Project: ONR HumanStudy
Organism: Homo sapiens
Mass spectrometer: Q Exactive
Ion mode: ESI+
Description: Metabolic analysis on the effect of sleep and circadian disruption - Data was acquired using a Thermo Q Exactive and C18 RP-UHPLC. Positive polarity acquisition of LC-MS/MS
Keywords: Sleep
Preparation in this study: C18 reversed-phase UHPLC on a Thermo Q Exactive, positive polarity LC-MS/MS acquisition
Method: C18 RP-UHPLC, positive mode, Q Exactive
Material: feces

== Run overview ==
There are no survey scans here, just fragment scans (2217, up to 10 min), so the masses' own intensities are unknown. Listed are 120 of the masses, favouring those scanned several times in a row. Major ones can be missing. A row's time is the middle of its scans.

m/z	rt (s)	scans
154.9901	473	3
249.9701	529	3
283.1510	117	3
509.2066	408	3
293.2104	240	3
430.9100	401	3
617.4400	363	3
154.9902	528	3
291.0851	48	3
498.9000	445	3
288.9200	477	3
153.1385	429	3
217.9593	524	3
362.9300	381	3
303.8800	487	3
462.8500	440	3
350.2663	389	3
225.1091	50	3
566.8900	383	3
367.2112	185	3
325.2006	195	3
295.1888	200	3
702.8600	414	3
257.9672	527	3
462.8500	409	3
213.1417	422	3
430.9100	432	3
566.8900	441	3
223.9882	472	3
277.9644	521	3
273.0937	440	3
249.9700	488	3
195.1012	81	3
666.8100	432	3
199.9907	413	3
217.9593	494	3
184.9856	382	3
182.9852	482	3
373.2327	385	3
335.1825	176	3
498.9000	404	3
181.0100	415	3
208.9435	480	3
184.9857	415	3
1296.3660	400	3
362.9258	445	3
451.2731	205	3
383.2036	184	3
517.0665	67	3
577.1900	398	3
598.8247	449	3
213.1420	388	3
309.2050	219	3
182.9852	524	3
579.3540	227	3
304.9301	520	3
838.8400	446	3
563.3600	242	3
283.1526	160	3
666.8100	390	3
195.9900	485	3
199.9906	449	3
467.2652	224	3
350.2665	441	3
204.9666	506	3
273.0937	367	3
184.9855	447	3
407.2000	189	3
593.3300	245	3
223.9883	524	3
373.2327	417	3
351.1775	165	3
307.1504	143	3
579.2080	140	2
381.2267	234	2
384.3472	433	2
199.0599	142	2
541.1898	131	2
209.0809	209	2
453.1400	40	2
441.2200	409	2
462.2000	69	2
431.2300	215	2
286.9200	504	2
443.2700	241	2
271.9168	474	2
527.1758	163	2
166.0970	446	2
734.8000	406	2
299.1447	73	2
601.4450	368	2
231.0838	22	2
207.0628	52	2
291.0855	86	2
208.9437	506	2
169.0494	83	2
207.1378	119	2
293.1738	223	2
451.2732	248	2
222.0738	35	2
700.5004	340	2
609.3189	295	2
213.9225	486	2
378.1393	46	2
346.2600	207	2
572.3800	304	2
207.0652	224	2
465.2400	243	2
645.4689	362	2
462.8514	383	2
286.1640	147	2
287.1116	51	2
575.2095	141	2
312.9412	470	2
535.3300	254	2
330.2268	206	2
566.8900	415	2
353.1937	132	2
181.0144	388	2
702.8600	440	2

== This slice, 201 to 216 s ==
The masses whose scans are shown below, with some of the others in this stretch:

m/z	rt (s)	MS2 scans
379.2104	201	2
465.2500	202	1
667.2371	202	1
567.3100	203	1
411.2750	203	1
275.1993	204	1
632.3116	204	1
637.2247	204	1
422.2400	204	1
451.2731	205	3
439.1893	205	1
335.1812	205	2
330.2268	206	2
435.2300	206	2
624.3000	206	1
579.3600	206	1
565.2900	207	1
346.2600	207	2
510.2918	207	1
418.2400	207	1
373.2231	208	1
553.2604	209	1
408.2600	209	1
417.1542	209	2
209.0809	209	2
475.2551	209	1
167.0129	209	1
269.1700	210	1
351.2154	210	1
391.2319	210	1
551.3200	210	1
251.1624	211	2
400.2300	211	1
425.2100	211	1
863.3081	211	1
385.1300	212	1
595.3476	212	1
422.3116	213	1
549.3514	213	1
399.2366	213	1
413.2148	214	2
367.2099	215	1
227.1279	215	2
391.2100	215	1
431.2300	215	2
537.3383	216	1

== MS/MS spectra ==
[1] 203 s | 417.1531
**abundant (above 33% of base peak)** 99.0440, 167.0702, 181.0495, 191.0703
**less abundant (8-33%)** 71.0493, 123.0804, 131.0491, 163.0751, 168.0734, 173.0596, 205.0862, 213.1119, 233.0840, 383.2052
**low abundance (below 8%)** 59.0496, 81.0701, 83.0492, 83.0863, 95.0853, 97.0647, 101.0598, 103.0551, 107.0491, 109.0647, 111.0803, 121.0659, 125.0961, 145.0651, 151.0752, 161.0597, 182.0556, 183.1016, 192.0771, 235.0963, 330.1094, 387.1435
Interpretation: Composition C22H25O8+; not identified further. Confidence 0.96.
Assigned peaks:
387.1435 C21H23O7+
235.0963 C13H15O4+
213.1119 C11H17O4+
205.0862 C12H13O3+
191.0703 C11H11O3+
183.1016 C10H15O3+
181.0495 C9H9O4+
173.0596 C11H9O2+
167.0702 C9H11O3+
163.0751 C10H11O2+
161.0597 C10H9O2+
151.0752 C9H11O2+
145.0651 C10H9O+
131.0491 C9H7O+
121.0659 C8H9O+
111.0803 C7H11O+
109.0647 C7H9O+
107.0491 C7H7O+
103.0551 C8H7+
101.0598 C5H9O2+
99.0440 C5H7O2+
97.0647 C6H9O+
95.0853 C7H11+
83.0863 C6H11+
83.0492 C5H7O+
81.0701 C6H9+
71.0493 C4H7O+
59.0496 C3H7O+

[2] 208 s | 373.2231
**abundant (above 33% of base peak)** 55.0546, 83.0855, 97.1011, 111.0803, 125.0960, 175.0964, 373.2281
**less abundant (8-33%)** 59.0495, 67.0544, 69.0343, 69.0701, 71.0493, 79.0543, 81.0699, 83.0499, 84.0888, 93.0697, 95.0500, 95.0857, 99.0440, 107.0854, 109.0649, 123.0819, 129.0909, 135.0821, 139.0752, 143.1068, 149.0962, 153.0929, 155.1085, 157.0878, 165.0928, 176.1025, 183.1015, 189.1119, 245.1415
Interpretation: Best ion formula, uncertain: C19H33O7+. This scan alone may not settle the call. Confidence 0.85.
Assigned peaks:
189.1119 C9H17O4+
183.1015 C10H15O3+
175.0964 C8H15O4+
149.0962 C10H13O+
143.1068 C8H15O2+
139.0752 C8H11O2+
129.0909 C7H13O2+
111.0803 C7H11O+
109.0649 C7H9O+
107.0854 C8H11+
99.0440 C5H7O2+
97.1011 C7H13+
95.0857 C7H11+
95.0500 C6H7O+
93.0697 C7H9+
83.0855 C6H11+
83.0499 C5H7O+
81.0699 C6H9+
79.0543 C6H7+
71.0493 C4H7O+
69.0701 C5H9+
69.0343 C4H5O+
67.0544 C5H7+
59.0495 C3H7O+
55.0546 C4H7+

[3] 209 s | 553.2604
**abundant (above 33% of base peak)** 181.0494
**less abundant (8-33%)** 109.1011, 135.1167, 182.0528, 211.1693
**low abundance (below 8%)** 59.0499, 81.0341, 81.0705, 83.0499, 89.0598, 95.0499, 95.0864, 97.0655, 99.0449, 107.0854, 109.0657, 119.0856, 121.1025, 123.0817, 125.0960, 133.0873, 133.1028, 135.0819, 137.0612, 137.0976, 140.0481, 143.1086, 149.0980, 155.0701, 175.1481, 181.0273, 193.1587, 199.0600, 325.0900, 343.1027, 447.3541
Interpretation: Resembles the [M+H]+ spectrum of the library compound (CC1=C(CCC(C)OC2OC(COC(=O)c3cc(O)c(O)c(O)c3)C(O)C(O)C2O)C(C)(C)CC(=O)C1, m/z 525.2330); the precursor differs by +C2H4. 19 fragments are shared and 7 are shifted. Ion C28H41O11+, neutral C28H40O11. The formula is firmer than the structure.
Assigned peaks:
343.1027 C15H19O9+
325.0900 C15H17O8+
211.1693 C13H23O2+
199.0600 C9H11O5+
193.1587 C13H21O+
181.0494 C9H9O4+
175.1481 C13H19+
155.0701 C8H11O3+
135.1167 C10H15+
121.1025 C9H13+
119.0856 C9H11+
109.1011 C8H13+
109.0657 C7H9O+
107.0854 C8H11+
95.0864 C7H11+
83.0499 C5H7O+
81.0705 C6H9+
81.0341 C5H5O+

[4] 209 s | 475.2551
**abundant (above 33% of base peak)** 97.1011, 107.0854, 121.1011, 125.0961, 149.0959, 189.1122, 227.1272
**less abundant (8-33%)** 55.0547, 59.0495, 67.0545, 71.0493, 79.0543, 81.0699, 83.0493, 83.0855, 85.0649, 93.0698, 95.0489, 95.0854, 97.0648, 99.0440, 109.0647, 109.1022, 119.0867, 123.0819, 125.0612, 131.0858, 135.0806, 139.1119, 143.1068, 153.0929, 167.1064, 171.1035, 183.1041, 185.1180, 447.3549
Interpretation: Small ions: 131.0858 C10H11+, 121.1011 C9H13+, 109.1022 C8H13+, 107.0854 C8H11+, 97.1011 C7H13+, 95.0854 C7H11+, 93.0698 C7H9+, 83.0855 C6H11+, 81.0699 C6H9+, 79.0543 C6H7+, 67.0545 C5H7+, 59.0495 C3H7O+, 55.0547 C4H7+. Tentative formulas, best first: C23H39O10+, score 0.19. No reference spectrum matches.

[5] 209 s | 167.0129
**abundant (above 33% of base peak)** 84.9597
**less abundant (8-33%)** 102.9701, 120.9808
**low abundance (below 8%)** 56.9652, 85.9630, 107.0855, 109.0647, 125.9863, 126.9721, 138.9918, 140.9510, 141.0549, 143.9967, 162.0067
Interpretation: Likely inorganic or metal-containing ion. Confidence 0.80.

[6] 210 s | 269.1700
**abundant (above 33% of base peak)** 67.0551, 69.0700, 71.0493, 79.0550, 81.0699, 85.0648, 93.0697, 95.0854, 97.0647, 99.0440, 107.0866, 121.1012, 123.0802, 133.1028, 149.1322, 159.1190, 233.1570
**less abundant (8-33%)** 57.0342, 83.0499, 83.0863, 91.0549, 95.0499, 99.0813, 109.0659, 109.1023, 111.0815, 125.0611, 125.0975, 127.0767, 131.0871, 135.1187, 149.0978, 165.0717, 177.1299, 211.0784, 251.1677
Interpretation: Small ions: 149.1322 C11H17+, 121.1012 C9H13+, 111.0815 C7H11O+, 109.1023 C8H13+, 109.0659 C7H9O+, 107.0866 C8H11+, 99.0813 C6H11O+, 95.0854 C7H11+, 93.0697 C7H9+, 91.0549 C7H7+, 83.0863 C6H11+, 81.0699 C6H9+, 79.0550 C6H7+, 69.0700 C5H9+, 67.0551 C5H7+, 57.0342 C3H5O+. Often a marker: 91.0549 (benzyl or tropylium); isomers are possible. No confident formula. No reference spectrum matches.

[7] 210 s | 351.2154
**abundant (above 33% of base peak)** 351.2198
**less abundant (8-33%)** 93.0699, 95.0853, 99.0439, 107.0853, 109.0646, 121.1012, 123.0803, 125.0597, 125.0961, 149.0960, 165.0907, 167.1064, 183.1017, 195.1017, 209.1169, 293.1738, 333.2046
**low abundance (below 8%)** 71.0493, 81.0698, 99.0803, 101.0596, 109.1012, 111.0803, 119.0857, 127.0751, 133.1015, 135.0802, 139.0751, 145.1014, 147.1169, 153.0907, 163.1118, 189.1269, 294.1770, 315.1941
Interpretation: Composition C20H31O5+; not identified further. Confidence 1.00.
Assigned peaks:
351.2198 C20H31O5+ precursor
333.2046 C20H29O4+
315.1941 C20H27O3+
293.1738 C17H25O4+
209.1169 C12H17O3+
195.1017 C11H15O3+
189.1269 C13H17O+
183.1017 C10H15O3+
167.1064 C10H15O2+
165.0907 C10H13O2+
163.1118 C11H15O+
153.0907 C9H13O2+
149.0960 C10H13O+
147.1169 C11H15+
145.1014 C11H13+
139.0751 C8H11O2+
133.1015 C10H13+
127.0751 C7H11O2+
125.0597 C7H9O2+
121.1012 C9H13+
119.0857 C9H11+
111.0803 C7H11O+
109.1012 C8H13+
109.0646 C7H9O+
107.0853 C8H11+
101.0596 C5H9O2+
99.0803 C6H11O+
99.0439 C5H7O2+
95.0853 C7H11+
93.0699 C7H9+
81.0698 C6H9+
71.0493 C4H7O+

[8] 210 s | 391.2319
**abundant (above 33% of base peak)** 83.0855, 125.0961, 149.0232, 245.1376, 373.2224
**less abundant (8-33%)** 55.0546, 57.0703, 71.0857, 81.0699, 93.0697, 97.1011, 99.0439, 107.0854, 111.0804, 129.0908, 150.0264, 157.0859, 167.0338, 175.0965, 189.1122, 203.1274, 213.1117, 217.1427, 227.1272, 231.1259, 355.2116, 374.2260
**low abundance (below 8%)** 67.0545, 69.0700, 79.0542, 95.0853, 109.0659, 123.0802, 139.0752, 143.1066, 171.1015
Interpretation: Best ion formula, uncertain: C19H35O8+.
Assigned peaks:
373.2224 C19H33O7+
355.2116 C19H31O6+
245.1376 C12H21O5+
227.1272 C12H19O4+
217.1427 C11H21O4+
213.1117 C11H17O4+
203.1274 C10H19O4+
189.1122 C9H17O4+
175.0965 C8H15O4+
171.1015 C9H15O3+
167.0338 C8H7O4+
157.0859 C8H13O3+
149.0232 C8H5O3+
143.1066 C8H15O2+
139.0752 C8H11O2+
129.0908 C7H13O2+
111.0804 C7H11O+
109.0659 C7H9O+
107.0854 C8H11+
99.0439 C5H7O2+
97.1011 C7H13+
95.0853 C7H11+
93.0697 C7H9+
83.0855 C6H11+
81.0699 C6H9+
79.0542 C6H7+
71.0857 C5H11+
69.0700 C5H9+
67.0545 C5H7+
57.0703 C4H9+
55.0546 C4H7+

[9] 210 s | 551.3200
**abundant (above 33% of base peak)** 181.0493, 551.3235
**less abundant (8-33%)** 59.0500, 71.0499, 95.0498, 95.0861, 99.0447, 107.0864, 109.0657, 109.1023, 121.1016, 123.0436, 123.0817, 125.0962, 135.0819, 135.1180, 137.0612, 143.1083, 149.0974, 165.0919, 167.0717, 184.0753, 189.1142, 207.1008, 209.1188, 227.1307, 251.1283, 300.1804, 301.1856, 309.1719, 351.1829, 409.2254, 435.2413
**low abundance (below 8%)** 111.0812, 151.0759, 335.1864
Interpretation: Small ions: 135.1180 C10H15+, 121.1016 C9H13+, 109.1023 C8H13+, 109.0657 C7H9O+, 107.0864 C8H11+, 95.0861 C7H11+, 59.0500 C3H7O+. No confident formula. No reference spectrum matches.

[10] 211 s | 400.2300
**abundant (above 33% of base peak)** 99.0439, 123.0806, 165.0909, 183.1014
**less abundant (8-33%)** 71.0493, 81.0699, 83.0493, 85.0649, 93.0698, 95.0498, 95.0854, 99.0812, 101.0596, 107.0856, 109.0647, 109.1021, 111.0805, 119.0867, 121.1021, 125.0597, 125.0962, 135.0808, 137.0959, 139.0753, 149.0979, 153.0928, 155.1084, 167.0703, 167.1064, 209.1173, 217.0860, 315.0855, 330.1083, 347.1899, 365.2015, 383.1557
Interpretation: Likely formula C20H30O7 ([M+NH4]+, ion C20H34NO7+). Confidence 0.91.
Assigned peaks:
217.0860 C13H13O3+
209.1173 C12H17O3+
183.1014 C10H15O3+
167.1064 C10H15O2+
167.0703 C9H11O3+
165.0909 C10H13O2+
139.0753 C8H11O2+
137.0959 C9H13O+
125.0597 C7H9O2+
121.1021 C9H13+
119.0867 C9H11+
111.0805 C7H11O+
109.1021 C8H13+
109.0647 C7H9O+
107.0856 C8H11+
101.0596 C5H9O2+
99.0812 C6H11O+
99.0439 C5H7O2+
95.0854 C7H11+
95.0498 C6H7O+
93.0698 C7H9+
85.0649 C5H9O+
83.0493 C5H7O+
81.0699 C6H9+
71.0493 C4H7O+

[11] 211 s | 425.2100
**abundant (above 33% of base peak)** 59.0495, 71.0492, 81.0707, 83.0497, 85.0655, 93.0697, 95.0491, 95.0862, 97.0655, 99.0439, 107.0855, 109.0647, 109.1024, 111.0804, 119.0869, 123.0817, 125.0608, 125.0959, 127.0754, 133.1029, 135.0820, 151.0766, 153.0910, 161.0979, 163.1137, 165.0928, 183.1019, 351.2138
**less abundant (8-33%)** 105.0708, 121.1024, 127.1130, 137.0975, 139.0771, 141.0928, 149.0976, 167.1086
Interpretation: Small ions: 127.1130 C8H15O+, 125.0608 C7H9O2+, 121.1024 C9H13+, 109.1024 C8H13+, 107.0855 C8H11+, 105.0708 C8H9+, 95.0862 C7H11+, 93.0697 C7H9+, 81.0707 C6H9+, 59.0495 C3H7O+. Tentative formulas, best first: C21H33N2O5S+, score 0.09. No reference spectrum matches.

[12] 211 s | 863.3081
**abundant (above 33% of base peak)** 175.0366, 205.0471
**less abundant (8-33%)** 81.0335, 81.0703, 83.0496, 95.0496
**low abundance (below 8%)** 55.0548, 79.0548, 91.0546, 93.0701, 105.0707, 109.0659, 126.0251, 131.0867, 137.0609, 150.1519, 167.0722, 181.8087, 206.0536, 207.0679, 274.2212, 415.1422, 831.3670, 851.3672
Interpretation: Small ions: 105.0707 C8H9+, 93.0701 C7H9+, 91.0546 C7H7+, 81.0703 C6H9+, 79.0548 C6H7+. No confident formula. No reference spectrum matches.

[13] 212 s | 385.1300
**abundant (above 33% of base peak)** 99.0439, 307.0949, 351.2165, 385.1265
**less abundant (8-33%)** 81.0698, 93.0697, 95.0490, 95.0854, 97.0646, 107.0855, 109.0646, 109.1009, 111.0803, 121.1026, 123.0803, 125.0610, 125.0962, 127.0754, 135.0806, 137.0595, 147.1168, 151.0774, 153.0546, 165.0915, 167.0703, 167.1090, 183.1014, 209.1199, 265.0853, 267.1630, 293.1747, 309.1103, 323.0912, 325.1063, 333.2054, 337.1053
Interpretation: Small ions: 147.1168 C11H15+, 125.0610 C7H9O2+, 121.1026 C9H13+, 107.0855 C8H11+, 95.0854 C7H11+, 93.0697 C7H9+, 81.0698 C6H9+. No confident formula. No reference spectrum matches.

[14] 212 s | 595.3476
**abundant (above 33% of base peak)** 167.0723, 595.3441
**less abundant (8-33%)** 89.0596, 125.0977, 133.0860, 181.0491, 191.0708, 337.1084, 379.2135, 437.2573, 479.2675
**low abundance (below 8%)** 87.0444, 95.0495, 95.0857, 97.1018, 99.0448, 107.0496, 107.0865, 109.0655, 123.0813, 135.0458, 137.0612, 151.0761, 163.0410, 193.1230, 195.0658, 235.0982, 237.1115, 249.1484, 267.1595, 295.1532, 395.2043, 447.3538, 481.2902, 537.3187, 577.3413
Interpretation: Best ion formula, uncertain: C33H47N4O6+. Another ion of the same compound would help confirm this. Confidence 0.63.
Assigned peaks:
595.3441 C33H47N4O6+ precursor
577.3413 C33H45N4O5+
481.2902 C30H41O5+
337.1084 C20H17O5+
249.1484 C15H21O3+
193.1230 C12H17O2+
191.0708 C11H11O3+
151.0761 C9H11O2+
109.0655 C7H9O+
107.0865 C8H11+
107.0496 C7H7O+
99.0448 C5H7O2+
97.1018 C7H13+
95.0857 C7H11+
95.0495 C6H7O+
87.0444 C4H7O2+

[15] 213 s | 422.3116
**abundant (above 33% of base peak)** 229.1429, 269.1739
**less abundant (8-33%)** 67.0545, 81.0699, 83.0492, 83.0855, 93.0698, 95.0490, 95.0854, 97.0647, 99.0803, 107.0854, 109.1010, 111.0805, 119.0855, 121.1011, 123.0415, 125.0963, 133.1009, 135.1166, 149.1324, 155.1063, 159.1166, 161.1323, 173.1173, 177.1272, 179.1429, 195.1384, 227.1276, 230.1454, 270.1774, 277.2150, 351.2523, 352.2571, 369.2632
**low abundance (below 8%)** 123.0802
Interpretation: Composition C21H44NO7+; not identified further. Confidence 0.95. Class: Fatty Acyls.
Assigned peaks:
369.2632 C21H37O5+
351.2523 C21H35O4+
277.2150 C18H29O2+
229.1429 C12H21O4+
227.1276 C12H19O4+
195.1384 C12H19O2+
179.1429 C12H19O+
177.1272 C12H17O+
173.1173 C9H17O3+
161.1323 C12H17+
159.1166 C12H15+
155.1063 C9H15O2+
149.1324 C11H17+
135.1166 C10H15+
133.1009 C10H13+
121.1011 C9H13+
119.0855 C9H11+
111.0805 C7H11O+
109.1010 C8H13+
107.0854 C8H11+
99.0803 C6H11O+
97.0647 C6H9O+
95.0854 C7H11+
95.0490 C6H7O+
93.0698 C7H9+
83.0855 C6H11+
83.0492 C5H7O+
81.0699 C6H9+
67.0545 C5H7+

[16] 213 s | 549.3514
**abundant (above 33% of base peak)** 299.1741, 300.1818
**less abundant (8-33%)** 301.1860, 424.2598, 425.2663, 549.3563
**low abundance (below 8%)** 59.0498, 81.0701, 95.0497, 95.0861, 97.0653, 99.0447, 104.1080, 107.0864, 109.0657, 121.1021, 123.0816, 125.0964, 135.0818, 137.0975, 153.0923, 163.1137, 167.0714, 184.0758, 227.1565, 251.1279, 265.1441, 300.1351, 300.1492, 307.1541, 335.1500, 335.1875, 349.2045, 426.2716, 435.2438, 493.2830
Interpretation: Tentative formulas, best first: C30H49N2O7+, score 0.10. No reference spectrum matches.

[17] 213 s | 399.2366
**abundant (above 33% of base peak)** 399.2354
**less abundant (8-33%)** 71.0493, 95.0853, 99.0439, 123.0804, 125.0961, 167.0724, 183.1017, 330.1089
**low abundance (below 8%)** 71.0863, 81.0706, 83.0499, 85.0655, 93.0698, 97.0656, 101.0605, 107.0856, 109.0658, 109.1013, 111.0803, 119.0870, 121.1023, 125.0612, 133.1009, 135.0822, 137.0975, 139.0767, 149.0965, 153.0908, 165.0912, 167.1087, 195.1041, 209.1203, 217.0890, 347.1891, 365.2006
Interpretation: Best ion formula, uncertain: C21H35O7+. This scan alone may not settle the call. Confidence 0.72.
Assigned peaks:
399.2354 C21H35O7+ precursor
183.1017 C10H15O3+
165.0912 C10H13O2+
153.0908 C9H13O2+
149.0965 C10H13O+
139.0767 C8H11O2+
133.1009 C10H13+
121.1023 C9H13+
111.0803 C7H11O+
109.1013 C8H13+
109.0658 C7H9O+
107.0856 C8H11+
101.0605 C5H9O2+
99.0439 C5H7O2+
97.0656 C6H9O+
95.0853 C7H11+
93.0698 C7H9+
85.0655 C5H9O+
83.0499 C5H7O+
81.0706 C6H9+
71.0863 C5H11+
71.0493 C4H7O+

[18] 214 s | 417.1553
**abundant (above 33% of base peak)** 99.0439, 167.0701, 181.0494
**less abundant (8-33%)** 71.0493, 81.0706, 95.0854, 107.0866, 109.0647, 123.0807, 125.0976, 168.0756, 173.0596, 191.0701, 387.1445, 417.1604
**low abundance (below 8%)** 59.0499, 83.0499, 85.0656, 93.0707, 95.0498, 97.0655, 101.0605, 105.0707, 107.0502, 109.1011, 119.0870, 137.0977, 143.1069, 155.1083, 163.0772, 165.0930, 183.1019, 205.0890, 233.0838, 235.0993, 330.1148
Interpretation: Likely formula C22H24O8 ([M+H]+, ion C22H25O8+). Confidence 0.78.
Possible structures (probability):
COc1cc(C2OCC3C(c4cc(OC)c5c(c4)OCO5)OCC23)cc(OC)c1O as [M+H]+ 7%
COc1cc(C2OCC3C(c4cc(OC)c(O)c(OC)c4)OCC23)cc(C=O)c1O as [M+H]+ 4%
Ciwujiatone, COc1cc(C(=O)C2COC(c3cc(OC)c(O)c(OC)c3)C2CO)cc(OC)c1O as [M+H-H2O]+ 4%
1-Acetoxypinoresinol, COc1cc(C2OCC3(OC(C)=O)C(c4ccc(O)c(OC)c4)OCC23)ccc1O as [M+H]+ 4%
none of these 81%
Assigned peaks:
387.1445 C21H23O7+
191.0701 C11H11O3+
183.1019 C10H15O3+
181.0494 C9H9O4+
173.0596 C11H9O2+
167.0701 C9H11O3+
143.1069 C8H15O2+
109.1011 C8H13+
109.0647 C7H9O+
107.0866 C8H11+
107.0502 C7H7O+
105.0707 C8H9+
101.0605 C5H9O2+
99.0439 C5H7O2+
97.0655 C6H9O+
95.0854 C7H11+
95.0498 C6H7O+
93.0707 C7H9+
85.0656 C5H9O+
83.0499 C5H7O+
81.0706 C6H9+
71.0493 C4H7O+
59.0499 C3H7O+

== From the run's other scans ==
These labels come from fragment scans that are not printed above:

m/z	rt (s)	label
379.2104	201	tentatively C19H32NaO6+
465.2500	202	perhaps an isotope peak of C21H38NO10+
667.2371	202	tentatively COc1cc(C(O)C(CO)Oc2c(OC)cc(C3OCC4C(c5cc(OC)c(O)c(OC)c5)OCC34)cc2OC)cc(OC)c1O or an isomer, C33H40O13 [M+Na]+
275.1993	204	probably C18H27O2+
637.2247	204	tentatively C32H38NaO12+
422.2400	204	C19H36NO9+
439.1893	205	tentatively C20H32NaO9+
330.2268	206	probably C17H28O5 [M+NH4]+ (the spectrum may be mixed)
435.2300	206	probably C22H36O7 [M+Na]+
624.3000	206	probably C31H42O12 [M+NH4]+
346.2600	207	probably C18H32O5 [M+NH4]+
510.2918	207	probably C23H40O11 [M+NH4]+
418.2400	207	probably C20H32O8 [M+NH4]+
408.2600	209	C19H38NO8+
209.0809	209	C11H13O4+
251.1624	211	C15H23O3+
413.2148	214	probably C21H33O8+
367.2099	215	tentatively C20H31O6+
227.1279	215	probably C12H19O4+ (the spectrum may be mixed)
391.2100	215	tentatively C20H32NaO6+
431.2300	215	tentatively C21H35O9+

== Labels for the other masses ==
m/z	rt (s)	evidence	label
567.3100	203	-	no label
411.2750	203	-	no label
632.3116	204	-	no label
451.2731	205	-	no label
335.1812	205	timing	probably [M+Na]+ of the molecule that gives 330.2268 (C17H28O5)
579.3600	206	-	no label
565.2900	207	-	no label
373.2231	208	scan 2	tentatively C19H33O7+
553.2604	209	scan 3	probably C28H40O11 [M+H]+
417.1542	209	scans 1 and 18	probably C22H24O8 [M+H]+
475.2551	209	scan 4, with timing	probably [M+H-H2O]+ of the molecule that gives 510.2918 (C23H40O11)
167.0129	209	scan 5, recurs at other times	probably an inorganic or metal-containing ion (perhaps background, or a peak's tail)
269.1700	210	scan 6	no label
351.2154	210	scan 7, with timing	C20H31O5+, though it may just be [M+Na]+ of the molecule that gives 346.2600 (C18H32O5)
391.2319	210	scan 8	tentatively C19H35O8+
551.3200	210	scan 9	no label
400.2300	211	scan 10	probably C20H30O7 [M+NH4]+
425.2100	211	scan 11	no label
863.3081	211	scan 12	no label
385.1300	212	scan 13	no label
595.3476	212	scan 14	tentatively C33H47N4O6+
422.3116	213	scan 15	C21H44NO7+
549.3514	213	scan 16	no label
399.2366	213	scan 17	tentatively C21H35O7+
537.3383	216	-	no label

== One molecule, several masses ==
- At 206 s, 2 masses probably come from one molecule, C17H28O5: 330.2268 [M+NH4]+ and 335.1812 [M+Na]+.
- At 207 s, 2 masses probably come from one molecule, C23H40O11: 510.2918 [M+NH4]+ and 475.2551 [M+H-H2O]+.